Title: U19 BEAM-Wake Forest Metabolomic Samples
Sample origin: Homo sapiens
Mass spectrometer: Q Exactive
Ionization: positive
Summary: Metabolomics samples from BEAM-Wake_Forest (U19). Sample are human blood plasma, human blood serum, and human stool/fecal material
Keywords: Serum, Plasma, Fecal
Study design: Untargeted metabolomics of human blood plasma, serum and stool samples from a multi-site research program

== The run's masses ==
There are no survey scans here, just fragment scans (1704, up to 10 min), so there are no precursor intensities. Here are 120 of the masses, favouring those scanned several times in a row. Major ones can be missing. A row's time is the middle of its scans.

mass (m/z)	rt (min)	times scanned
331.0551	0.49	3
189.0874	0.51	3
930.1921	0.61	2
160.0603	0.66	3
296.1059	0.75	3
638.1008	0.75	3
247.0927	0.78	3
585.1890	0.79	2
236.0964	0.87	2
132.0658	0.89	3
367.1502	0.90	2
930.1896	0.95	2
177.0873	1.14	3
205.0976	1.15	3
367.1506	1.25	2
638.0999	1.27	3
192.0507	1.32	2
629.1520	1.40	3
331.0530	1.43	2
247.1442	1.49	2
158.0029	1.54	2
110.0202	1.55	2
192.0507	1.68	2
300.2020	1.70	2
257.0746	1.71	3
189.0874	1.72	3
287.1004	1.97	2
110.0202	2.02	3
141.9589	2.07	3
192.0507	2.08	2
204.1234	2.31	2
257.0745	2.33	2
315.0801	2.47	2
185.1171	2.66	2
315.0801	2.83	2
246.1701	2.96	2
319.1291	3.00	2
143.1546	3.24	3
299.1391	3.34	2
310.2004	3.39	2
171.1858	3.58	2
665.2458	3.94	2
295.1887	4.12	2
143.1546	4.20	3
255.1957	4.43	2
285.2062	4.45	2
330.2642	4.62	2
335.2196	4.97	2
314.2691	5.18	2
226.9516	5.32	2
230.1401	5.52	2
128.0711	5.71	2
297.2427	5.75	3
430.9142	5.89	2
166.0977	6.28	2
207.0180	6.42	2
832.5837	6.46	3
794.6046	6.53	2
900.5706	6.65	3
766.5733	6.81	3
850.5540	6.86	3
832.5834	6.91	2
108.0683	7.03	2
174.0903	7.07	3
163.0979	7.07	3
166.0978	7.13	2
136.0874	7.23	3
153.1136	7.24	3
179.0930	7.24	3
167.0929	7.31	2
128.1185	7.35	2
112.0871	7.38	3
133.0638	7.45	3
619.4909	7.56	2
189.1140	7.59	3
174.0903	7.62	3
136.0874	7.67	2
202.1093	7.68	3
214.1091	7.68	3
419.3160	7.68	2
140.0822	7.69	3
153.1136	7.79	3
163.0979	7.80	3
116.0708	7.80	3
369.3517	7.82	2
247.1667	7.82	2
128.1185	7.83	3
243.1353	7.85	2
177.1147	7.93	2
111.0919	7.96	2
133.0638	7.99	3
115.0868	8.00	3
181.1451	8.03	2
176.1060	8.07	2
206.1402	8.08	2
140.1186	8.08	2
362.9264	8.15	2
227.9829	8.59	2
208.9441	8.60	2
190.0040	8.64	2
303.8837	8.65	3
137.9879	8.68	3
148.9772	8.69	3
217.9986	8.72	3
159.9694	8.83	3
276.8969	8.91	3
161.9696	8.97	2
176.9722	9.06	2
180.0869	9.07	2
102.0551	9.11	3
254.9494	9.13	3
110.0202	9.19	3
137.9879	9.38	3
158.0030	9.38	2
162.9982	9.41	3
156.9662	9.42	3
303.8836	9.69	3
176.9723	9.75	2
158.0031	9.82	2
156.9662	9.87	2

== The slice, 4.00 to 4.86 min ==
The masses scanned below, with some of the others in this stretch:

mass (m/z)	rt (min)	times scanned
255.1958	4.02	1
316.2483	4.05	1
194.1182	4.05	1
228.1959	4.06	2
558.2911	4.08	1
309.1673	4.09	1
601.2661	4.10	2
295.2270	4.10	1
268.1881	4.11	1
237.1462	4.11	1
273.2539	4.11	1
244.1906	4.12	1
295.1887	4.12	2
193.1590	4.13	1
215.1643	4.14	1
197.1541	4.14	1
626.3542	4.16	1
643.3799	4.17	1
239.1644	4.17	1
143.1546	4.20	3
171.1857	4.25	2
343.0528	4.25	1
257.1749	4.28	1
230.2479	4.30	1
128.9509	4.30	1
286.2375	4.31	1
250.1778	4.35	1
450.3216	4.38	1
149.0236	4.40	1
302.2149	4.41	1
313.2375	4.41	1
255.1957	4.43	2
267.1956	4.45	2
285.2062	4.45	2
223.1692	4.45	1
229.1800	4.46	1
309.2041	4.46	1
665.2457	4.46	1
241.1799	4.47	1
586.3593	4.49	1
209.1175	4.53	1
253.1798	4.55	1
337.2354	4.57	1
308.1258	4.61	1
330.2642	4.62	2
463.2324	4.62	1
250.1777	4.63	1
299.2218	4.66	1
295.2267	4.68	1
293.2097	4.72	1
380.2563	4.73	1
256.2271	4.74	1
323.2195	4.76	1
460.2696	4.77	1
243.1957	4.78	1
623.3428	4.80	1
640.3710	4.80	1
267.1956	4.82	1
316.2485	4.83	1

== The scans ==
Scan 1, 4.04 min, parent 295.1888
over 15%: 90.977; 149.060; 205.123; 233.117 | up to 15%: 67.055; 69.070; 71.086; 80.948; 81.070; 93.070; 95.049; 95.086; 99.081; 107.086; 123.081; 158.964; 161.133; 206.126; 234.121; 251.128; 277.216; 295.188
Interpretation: Best ion formula, uncertain: C20H24NO+. What was isolated is the M+1 isotope of that ion.

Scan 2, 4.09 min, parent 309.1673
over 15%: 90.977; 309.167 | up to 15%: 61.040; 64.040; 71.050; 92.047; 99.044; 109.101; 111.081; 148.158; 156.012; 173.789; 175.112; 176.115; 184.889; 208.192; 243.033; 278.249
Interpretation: By mass alone: 111.081 C7H11O+, 109.101 C8H13+, 99.044 C5H7O2+, 71.050 C4H7O+. No formula scored well. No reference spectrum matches.

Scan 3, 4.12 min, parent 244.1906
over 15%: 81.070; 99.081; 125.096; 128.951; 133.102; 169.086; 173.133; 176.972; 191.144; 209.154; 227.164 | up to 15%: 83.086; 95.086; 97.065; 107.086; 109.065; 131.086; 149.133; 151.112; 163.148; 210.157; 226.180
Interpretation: Composition C13H26NO3+; not identified further.
Peaks:
81.070 = C6H9+
83.086 = C6H11+
95.086 = C7H11+
97.065 = C6H9O+
99.081 = C6H11O+
107.086 = C8H11+
109.065 = C7H9O+
125.096 = C8H13O+
131.086 = C10H11+
133.102 = C10H13+
149.133 = C11H17+
151.112 = C10H15O+
163.148 = C12H19+
173.133 = C13H17+
191.144 = C13H19O+ (2 H2O + NH3 lost)
209.154 = C13H21O2+ (H2O + NH3 lost)
226.180 = C13H24NO2+ (H2O lost)
227.164 = C13H23O3+ (NH3 lost)

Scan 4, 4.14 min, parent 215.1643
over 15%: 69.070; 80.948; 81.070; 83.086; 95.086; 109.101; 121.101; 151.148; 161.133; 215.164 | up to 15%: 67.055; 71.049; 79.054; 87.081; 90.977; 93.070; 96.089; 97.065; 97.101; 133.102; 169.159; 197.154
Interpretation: Level 3: related to the [M+H-H2O]+ ion of Dodecanedioic acid, O=C(O)CCCCCCCCCCC(=O)O, with +H2 (+2.0157 Da). That gives C12H23O3+. Reads as two more hydrogens (a reduced form). The link is tentative.
Peaks:
67.055 = C5H7+
69.070 = C5H9+
71.049 = C4H7O+
79.054 = C6H7+
81.070 = C6H9+
83.086 = C6H11+
87.081 = C5H11O+
93.070 = C7H9+
95.086 = C7H11+
97.065 = C6H9O+
97.101 = C7H13+
109.101 = C8H13+
121.101 = C9H13+
133.102 = C10H13+
151.148 = C11H19+ (CH2O2 + H2O lost)
161.133 = C12H17+ (3 H2O lost)
169.159 = C11H21O+ (CH2O2 lost)
215.164 = precursor

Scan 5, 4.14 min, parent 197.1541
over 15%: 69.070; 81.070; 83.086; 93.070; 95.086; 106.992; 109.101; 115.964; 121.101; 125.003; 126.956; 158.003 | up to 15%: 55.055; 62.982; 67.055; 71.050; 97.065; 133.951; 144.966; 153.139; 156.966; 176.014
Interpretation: Best ion formula, uncertain: C12H21O2+.
Peaks:
55.055 = C4H7+
67.055 = C5H7+
69.070 = C5H9+
71.050 = C4H7O+
81.070 = C6H9+
83.086 = C6H11+
93.070 = C7H9+
95.086 = C7H11+
97.065 = C6H9O+
109.101 = C8H13+ (C4H8O2 lost)
121.101 = C9H13+ (C3H8O2 lost)

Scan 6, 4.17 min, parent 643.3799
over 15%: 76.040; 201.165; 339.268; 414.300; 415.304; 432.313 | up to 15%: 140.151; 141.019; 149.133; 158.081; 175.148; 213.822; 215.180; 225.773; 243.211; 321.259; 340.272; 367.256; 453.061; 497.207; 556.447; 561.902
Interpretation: C32H55N2O11+; most likely C32H51NO11 as [M+NH4]+. No structure assigned.
Peaks:
76.040 = C2H6NO2+
141.019 = C6H5O4+
149.133 = C11H17+
158.081 = C7H12NO3+
175.148 = C13H19+
201.165 = C15H21+
215.180 = C16H23+
243.211 = C18H27+
321.259 = C24H33+
339.268 = C24H35O+
414.300 = C26H40NO3+
432.313 = C26H42NO4+

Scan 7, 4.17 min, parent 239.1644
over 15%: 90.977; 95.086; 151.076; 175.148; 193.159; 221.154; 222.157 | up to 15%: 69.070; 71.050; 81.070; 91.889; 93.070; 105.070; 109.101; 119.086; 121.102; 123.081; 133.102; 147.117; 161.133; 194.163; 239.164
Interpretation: C14H23O3+; most likely C14H22O3 as [M+H]+. No structure assigned.
Peaks:
69.070 = C5H9+
71.050 = C4H7O+
81.070 = C6H9+
93.070 = C7H9+
95.086 = C7H11+
105.070 = C8H9+
109.101 = C8H13+
119.086 = C9H11+
121.102 = C9H13+
123.081 = C8H11O+
133.102 = C10H13+
147.117 = C11H15+ (C3H8O3 lost)
151.076 = C9H11O2+ (C5H12O lost)
161.133 = C12H17+ (C2H6O3 lost)
175.148 = C13H19+ (CH2O2 + H2O lost)
193.159 = C13H21O+ (CH2O2 lost)
221.154 = C14H21O2+ (H2O lost)
239.164 = precursor
Possible structures for C14H22O3 [M+H]+ (probability):
3,4-Dimethyl-5-pentyl-2-furanpropanoic acid, CCCCCc1oc(CCC(=O)O)c(C)c1C, p=24%
not listed, p=76%

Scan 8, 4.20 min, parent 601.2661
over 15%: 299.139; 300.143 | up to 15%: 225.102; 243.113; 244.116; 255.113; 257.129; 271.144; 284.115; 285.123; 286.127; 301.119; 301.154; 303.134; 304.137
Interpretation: Composition C33H37N4O7+; not identified further. Class: Tetrapyrroles and derivatives.
Peaks:
243.113 = C14H15N2O2+
271.144 = C16H19N2O2+
285.123 = C16H17N2O3+
299.139 = C17H19N2O3+
303.134 = C16H19N2O4+

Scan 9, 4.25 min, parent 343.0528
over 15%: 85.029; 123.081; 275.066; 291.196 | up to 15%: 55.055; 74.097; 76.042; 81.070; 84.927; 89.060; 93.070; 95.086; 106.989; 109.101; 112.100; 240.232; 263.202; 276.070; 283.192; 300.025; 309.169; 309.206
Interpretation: By mass alone: 123.081 C8H11O+, 109.101 C8H13+, 95.086 C7H11+, 85.029 C4H5O2+, 81.070 C6H9+, 74.097 C4H12N+. No formula scored well. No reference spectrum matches.

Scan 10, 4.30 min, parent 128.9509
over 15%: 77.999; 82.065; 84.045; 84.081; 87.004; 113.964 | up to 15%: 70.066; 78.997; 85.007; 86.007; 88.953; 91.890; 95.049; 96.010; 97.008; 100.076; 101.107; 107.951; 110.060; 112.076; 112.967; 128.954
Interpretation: No formula scored well. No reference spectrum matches.

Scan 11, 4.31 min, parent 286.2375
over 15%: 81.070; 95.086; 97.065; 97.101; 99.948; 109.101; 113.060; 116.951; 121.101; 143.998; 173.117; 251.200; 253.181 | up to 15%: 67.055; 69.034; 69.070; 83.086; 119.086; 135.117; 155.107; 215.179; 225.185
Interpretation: Best ion formula, uncertain: C16H32NO3+.
Peaks:
67.055 = C5H7+
69.034 = C4H5O+
69.070 = C5H9+
81.070 = C6H9+
83.086 = C6H11+
95.086 = C7H11+
97.065 = C6H9O+
97.101 = C7H13+
109.101 = C8H13+
113.060 = C6H9O2+
119.086 = C9H11+
121.101 = C9H13+
135.117 = C10H15+
155.107 = C9H15O2+
173.117 = C9H17O3+
215.179 = C16H23+
225.185 = C14H25O2+ (C2H7NO lost)
251.200 = C16H27O2+ (H2O + NH3 lost)

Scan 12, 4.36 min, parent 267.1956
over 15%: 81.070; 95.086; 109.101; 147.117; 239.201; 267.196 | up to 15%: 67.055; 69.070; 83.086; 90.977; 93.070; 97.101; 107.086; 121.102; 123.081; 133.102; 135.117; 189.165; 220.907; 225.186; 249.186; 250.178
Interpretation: Composition C16H27O3+; not identified further.
Peaks:
67.055 = C5H7+
69.070 = C5H9+
81.070 = C6H9+
83.086 = C6H11+
93.070 = C7H9+
95.086 = C7H11+
97.101 = C7H13+
107.086 = C8H11+
109.101 = C8H13+
121.102 = C9H13+
123.081 = C8H11O+
133.102 = C10H13+
135.117 = C10H15+
147.117 = C11H15+
189.165 = C14H21+ (C2H6O3 lost)
225.186 = C14H25O2+ (C2H2O lost)
239.201 = C15H27O2+ (CO lost)
249.186 = C16H25O2+ (H2O lost)
267.196 = precursor

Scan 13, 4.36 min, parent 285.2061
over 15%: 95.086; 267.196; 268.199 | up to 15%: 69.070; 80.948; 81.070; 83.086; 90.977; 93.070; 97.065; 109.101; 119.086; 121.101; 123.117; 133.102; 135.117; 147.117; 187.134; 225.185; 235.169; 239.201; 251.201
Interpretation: Composition C16H29O4+; not identified further.
Peaks:
69.070 = C5H9+
81.070 = C6H9+
83.086 = C6H11+
93.070 = C7H9+
95.086 = C7H11+
97.065 = C6H9O+
109.101 = C8H13+
119.086 = C9H11+
121.101 = C9H13+
123.117 = C9H15+
133.102 = C10H13+
135.117 = C10H15+
147.117 = C11H15+
187.134 = C10H19O3+ (C6H10O lost)
225.185 = C14H25O2+ (C2H4O2 lost)
235.169 = C15H23O2+
239.201 = C15H27O2+ (CH2O2 lost)
267.196 = C16H27O3+ (H2O lost)

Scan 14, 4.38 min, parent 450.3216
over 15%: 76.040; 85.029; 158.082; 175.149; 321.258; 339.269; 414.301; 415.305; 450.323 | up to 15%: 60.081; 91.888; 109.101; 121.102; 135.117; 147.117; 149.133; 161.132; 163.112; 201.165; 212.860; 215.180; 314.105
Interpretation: [M+H]+ of CAR 19:4;O, C26H43NO5 (rule-based lipid annotation).
Peaks:
60.081 = C3H10N+
76.040 = C2H6NO2+
85.029 = C4H5O2+
109.101 = C8H13+
121.102 = C9H13+
135.117 = C10H15+
147.117 = C11H15+
149.133 = C11H17+
158.082 = C7H12NO3+
161.132 = C12H17+
163.112 = C11H15O+
175.149 = C13H19+
201.165 = C15H21+
215.180 = C16H23+
321.258 = C24H33+
339.269 = C24H35O+
414.301 = C26H40NO3+ (2 H2O lost)
450.323 = precursor

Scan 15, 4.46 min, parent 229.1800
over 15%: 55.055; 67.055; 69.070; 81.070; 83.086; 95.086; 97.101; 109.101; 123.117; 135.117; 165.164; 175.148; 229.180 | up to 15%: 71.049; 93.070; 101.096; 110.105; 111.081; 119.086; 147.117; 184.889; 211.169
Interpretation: Composition C13H25O3+; not identified further. Class: Fatty Acyls.
Peaks:
55.055 = C4H7+
67.055 = C5H7+
69.070 = C5H9+
71.049 = C4H7O+
81.070 = C6H9+
83.086 = C6H11+
93.070 = C7H9+
95.086 = C7H11+
97.101 = C7H13+
101.096 = C6H13O+
109.101 = C8H13+
111.081 = C7H11O+
119.086 = C9H11+
123.117 = C9H15+
135.117 = C10H15+
147.117 = C11H15+
165.164 = C12H21+ (CH2O2 + H2O lost)
175.148 = C13H19+ (3 H2O lost)
211.169 = C13H23O2+ (H2O lost)
229.180 = precursor

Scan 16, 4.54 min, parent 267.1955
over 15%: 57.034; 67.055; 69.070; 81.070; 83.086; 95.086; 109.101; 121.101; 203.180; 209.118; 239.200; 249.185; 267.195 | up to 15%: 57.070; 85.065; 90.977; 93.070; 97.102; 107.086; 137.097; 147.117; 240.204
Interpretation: Best ion formula, uncertain: C16H27O3+.
Peaks:
57.034 = C3H5O+
57.070 = C4H9+
67.055 = C5H7+
69.070 = C5H9+
81.070 = C6H9+
83.086 = C6H11+
85.065 = C5H9O+
93.070 = C7H9+
95.086 = C7H11+
97.102 = C7H13+
107.086 = C8H11+
109.101 = C8H13+
121.101 = C9H13+
137.097 = C9H13O+
147.117 = C11H15+
203.180 = C15H23+ (CH2O2 + H2O lost)
209.118 = C12H17O3+ (C4H10 lost)
239.200 = C15H27O2+ (CO lost)
249.185 = C16H25O2+ (H2O lost)
267.195 = precursor

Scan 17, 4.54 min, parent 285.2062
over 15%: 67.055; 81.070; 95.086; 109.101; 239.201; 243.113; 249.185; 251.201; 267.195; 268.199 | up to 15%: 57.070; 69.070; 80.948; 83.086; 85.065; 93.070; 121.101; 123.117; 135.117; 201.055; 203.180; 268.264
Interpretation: Composition C16H29O4+; not identified further.
Peaks:
57.070 = C4H9+
67.055 = C5H7+
69.070 = C5H9+
81.070 = C6H9+
83.086 = C6H11+
85.065 = C5H9O+
93.070 = C7H9+
95.086 = C7H11+
109.101 = C8H13+
121.101 = C9H13+
123.117 = C9H15+
135.117 = C10H15+
203.180 = C15H23+
239.201 = C15H27O2+ (CH2O2 lost)
249.185 = C16H25O2+ (2 H2O lost)
267.195 = C16H27O3+ (H2O lost)

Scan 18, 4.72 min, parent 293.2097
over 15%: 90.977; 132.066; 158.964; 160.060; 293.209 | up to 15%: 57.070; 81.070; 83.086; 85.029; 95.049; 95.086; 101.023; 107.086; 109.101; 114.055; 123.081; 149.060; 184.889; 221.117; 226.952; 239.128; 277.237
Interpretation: By mass alone: 123.081 C8H11O+, 95.086 C7H11+, 85.029 C4H5O2+, 83.086 C6H11+. No formula scored well. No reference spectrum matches.

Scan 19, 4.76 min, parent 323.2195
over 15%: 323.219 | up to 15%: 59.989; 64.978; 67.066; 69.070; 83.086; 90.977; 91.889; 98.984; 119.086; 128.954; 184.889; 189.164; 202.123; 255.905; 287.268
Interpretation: By mass alone: 119.086 C9H11+, 83.086 C6H11+, 69.070 C5H9+. No formula scored well. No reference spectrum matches.

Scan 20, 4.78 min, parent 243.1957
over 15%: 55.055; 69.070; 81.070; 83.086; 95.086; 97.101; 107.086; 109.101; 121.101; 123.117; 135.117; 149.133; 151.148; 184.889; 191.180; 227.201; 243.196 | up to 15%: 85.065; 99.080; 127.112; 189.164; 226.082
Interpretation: Composition C14H27O3+; not identified further.
Peaks:
55.055 = C4H7+
69.070 = C5H9+
81.070 = C6H9+
83.086 = C6H11+
85.065 = C5H9O+
95.086 = C7H11+
97.101 = C7H13+
99.080 = C6H11O+
107.086 = C8H11+
109.101 = C8H13+
121.101 = C9H13+
123.117 = C9H15+
127.112 = C8H15O+
149.133 = C11H17+
151.148 = C11H19+ (C3H8O3 lost)
189.164 = C14H21+ (3 H2O lost)
243.196 = precursor

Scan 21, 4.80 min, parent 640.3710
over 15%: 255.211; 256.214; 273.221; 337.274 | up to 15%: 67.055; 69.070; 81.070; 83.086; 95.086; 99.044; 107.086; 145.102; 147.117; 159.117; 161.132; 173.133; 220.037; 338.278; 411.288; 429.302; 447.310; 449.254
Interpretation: By mass alone: 173.133 C13H17+, 161.132 C12H17+, 159.117 C12H15+, 147.117 C11H15+, 145.102 C11H13+, 95.086 C7H11+, 81.070 C6H9+, 67.055 C5H7+. No formula scored well. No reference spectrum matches.

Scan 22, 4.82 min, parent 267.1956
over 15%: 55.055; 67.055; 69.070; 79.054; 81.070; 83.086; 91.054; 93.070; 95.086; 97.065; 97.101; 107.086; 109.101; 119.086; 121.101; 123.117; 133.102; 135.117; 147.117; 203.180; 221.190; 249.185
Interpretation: Composition C16H27O3+; not identified further.
Peaks:
55.055 = C4H7+
67.055 = C5H7+
69.070 = C5H9+
79.054 = C6H7+
81.070 = C6H9+
83.086 = C6H11+
91.054 = C7H7+
93.070 = C7H9+
95.086 = C7H11+
97.065 = C6H9O+
97.101 = C7H13+
107.086 = C8H11+
109.101 = C8H13+
119.086 = C9H11+
121.101 = C9H13+
123.117 = C9H15+
133.102 = C10H13+
135.117 = C10H15+
147.117 = C11H15+
203.180 = C15H23+ (CH2O2 + H2O lost)
221.190 = C15H25O+ (CH2O2 lost)
249.185 = C16H25O2+ (H2O lost)

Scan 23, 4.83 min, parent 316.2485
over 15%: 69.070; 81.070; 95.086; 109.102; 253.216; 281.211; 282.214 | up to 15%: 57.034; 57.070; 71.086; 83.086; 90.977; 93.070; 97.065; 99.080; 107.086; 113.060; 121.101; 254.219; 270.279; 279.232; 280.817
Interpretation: C17H34NO4+; most likely C17H30O4 as [M+NH4]+. No structure assigned.
Peaks:
57.034 = C3H5O+
57.070 = C4H9+
69.070 = C5H9+
71.086 = C5H11+
81.070 = C6H9+
83.086 = C6H11+
93.070 = C7H9+
95.086 = C7H11+
97.065 = C6H9O+
99.080 = C6H11O+
107.086 = C8H11+
109.102 = C8H13+
113.060 = C6H9O2+
121.101 = C9H13+
253.216 = C16H29O2+ (CH5NO2 lost)
281.211 = C17H29O3+ (H2O + NH3 lost)

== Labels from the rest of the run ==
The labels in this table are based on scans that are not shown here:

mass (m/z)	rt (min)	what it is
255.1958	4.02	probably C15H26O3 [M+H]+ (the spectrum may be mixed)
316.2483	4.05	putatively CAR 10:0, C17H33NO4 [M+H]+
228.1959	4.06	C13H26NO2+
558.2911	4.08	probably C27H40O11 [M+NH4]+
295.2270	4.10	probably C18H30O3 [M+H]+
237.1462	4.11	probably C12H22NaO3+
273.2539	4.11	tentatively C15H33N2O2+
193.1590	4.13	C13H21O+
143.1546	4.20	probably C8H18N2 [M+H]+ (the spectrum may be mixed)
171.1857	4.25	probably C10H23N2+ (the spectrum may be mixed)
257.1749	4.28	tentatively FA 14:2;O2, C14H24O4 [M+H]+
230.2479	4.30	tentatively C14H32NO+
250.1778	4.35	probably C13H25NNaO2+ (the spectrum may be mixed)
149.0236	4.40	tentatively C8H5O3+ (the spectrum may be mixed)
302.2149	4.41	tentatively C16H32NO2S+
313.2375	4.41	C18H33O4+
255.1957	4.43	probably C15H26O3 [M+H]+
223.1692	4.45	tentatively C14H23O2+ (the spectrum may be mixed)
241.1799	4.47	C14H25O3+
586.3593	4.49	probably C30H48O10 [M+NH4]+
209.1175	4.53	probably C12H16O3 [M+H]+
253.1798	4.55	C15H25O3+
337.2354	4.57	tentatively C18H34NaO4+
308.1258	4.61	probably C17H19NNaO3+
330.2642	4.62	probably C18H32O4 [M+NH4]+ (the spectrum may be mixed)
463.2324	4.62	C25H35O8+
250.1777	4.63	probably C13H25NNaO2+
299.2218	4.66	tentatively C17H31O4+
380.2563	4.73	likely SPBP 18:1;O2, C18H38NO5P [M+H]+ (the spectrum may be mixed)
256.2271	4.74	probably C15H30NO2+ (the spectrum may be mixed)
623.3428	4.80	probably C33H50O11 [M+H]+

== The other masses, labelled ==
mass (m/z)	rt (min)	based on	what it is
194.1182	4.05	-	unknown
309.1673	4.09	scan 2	unknown
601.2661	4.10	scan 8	C33H37N4O7+
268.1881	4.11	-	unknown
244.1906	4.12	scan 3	C13H26NO3+
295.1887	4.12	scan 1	perhaps an isotope peak of C20H24NO+
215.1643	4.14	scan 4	C12H23O3+
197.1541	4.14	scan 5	tentatively C12H21O2+
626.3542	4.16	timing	probably [M+H]+ of the molecule that gives 643.3799 (C32H51NO11)
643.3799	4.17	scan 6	probably C32H51NO11 [M+NH4]+
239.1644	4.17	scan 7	probably C14H22O3 [M+H]+
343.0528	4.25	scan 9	unknown
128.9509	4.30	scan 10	unknown
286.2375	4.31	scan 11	tentatively C16H32NO3+
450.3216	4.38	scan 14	CAR 19:4;O, C26H43NO5 [M+H]+
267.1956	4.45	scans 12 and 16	C16H27O3+
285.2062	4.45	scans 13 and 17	C16H29O4+
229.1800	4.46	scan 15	C13H25O3+
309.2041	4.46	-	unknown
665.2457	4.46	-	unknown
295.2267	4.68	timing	probably [M+H-H2O]+ of the molecule that gives 330.2642 (C18H32O4)
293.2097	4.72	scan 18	unknown
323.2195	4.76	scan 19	unknown
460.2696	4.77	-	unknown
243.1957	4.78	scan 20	C14H27O3+
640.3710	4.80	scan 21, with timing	probably [M+NH4]+ of the molecule that gives 623.3428 (C33H50O11)
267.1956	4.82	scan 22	C16H27O3+
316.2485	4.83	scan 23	probably C17H30O4 [M+NH4]+

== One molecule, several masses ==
- At 4.17 min, 2 masses probably come from one molecule, C32H51NO11: 643.3799 [M+NH4]+ and 626.3542 [M+H]+.
- At 4.62 min, 2 masses probably come from one molecule, C18H32O4: 330.2642 [M+NH4]+ and 295.2267 [M+H-H2O]+.
- At 4.80 min, 2 masses probably come from one molecule, C33H50O11: 623.3428 [M+H]+ and 640.3710 [M+NH4]+.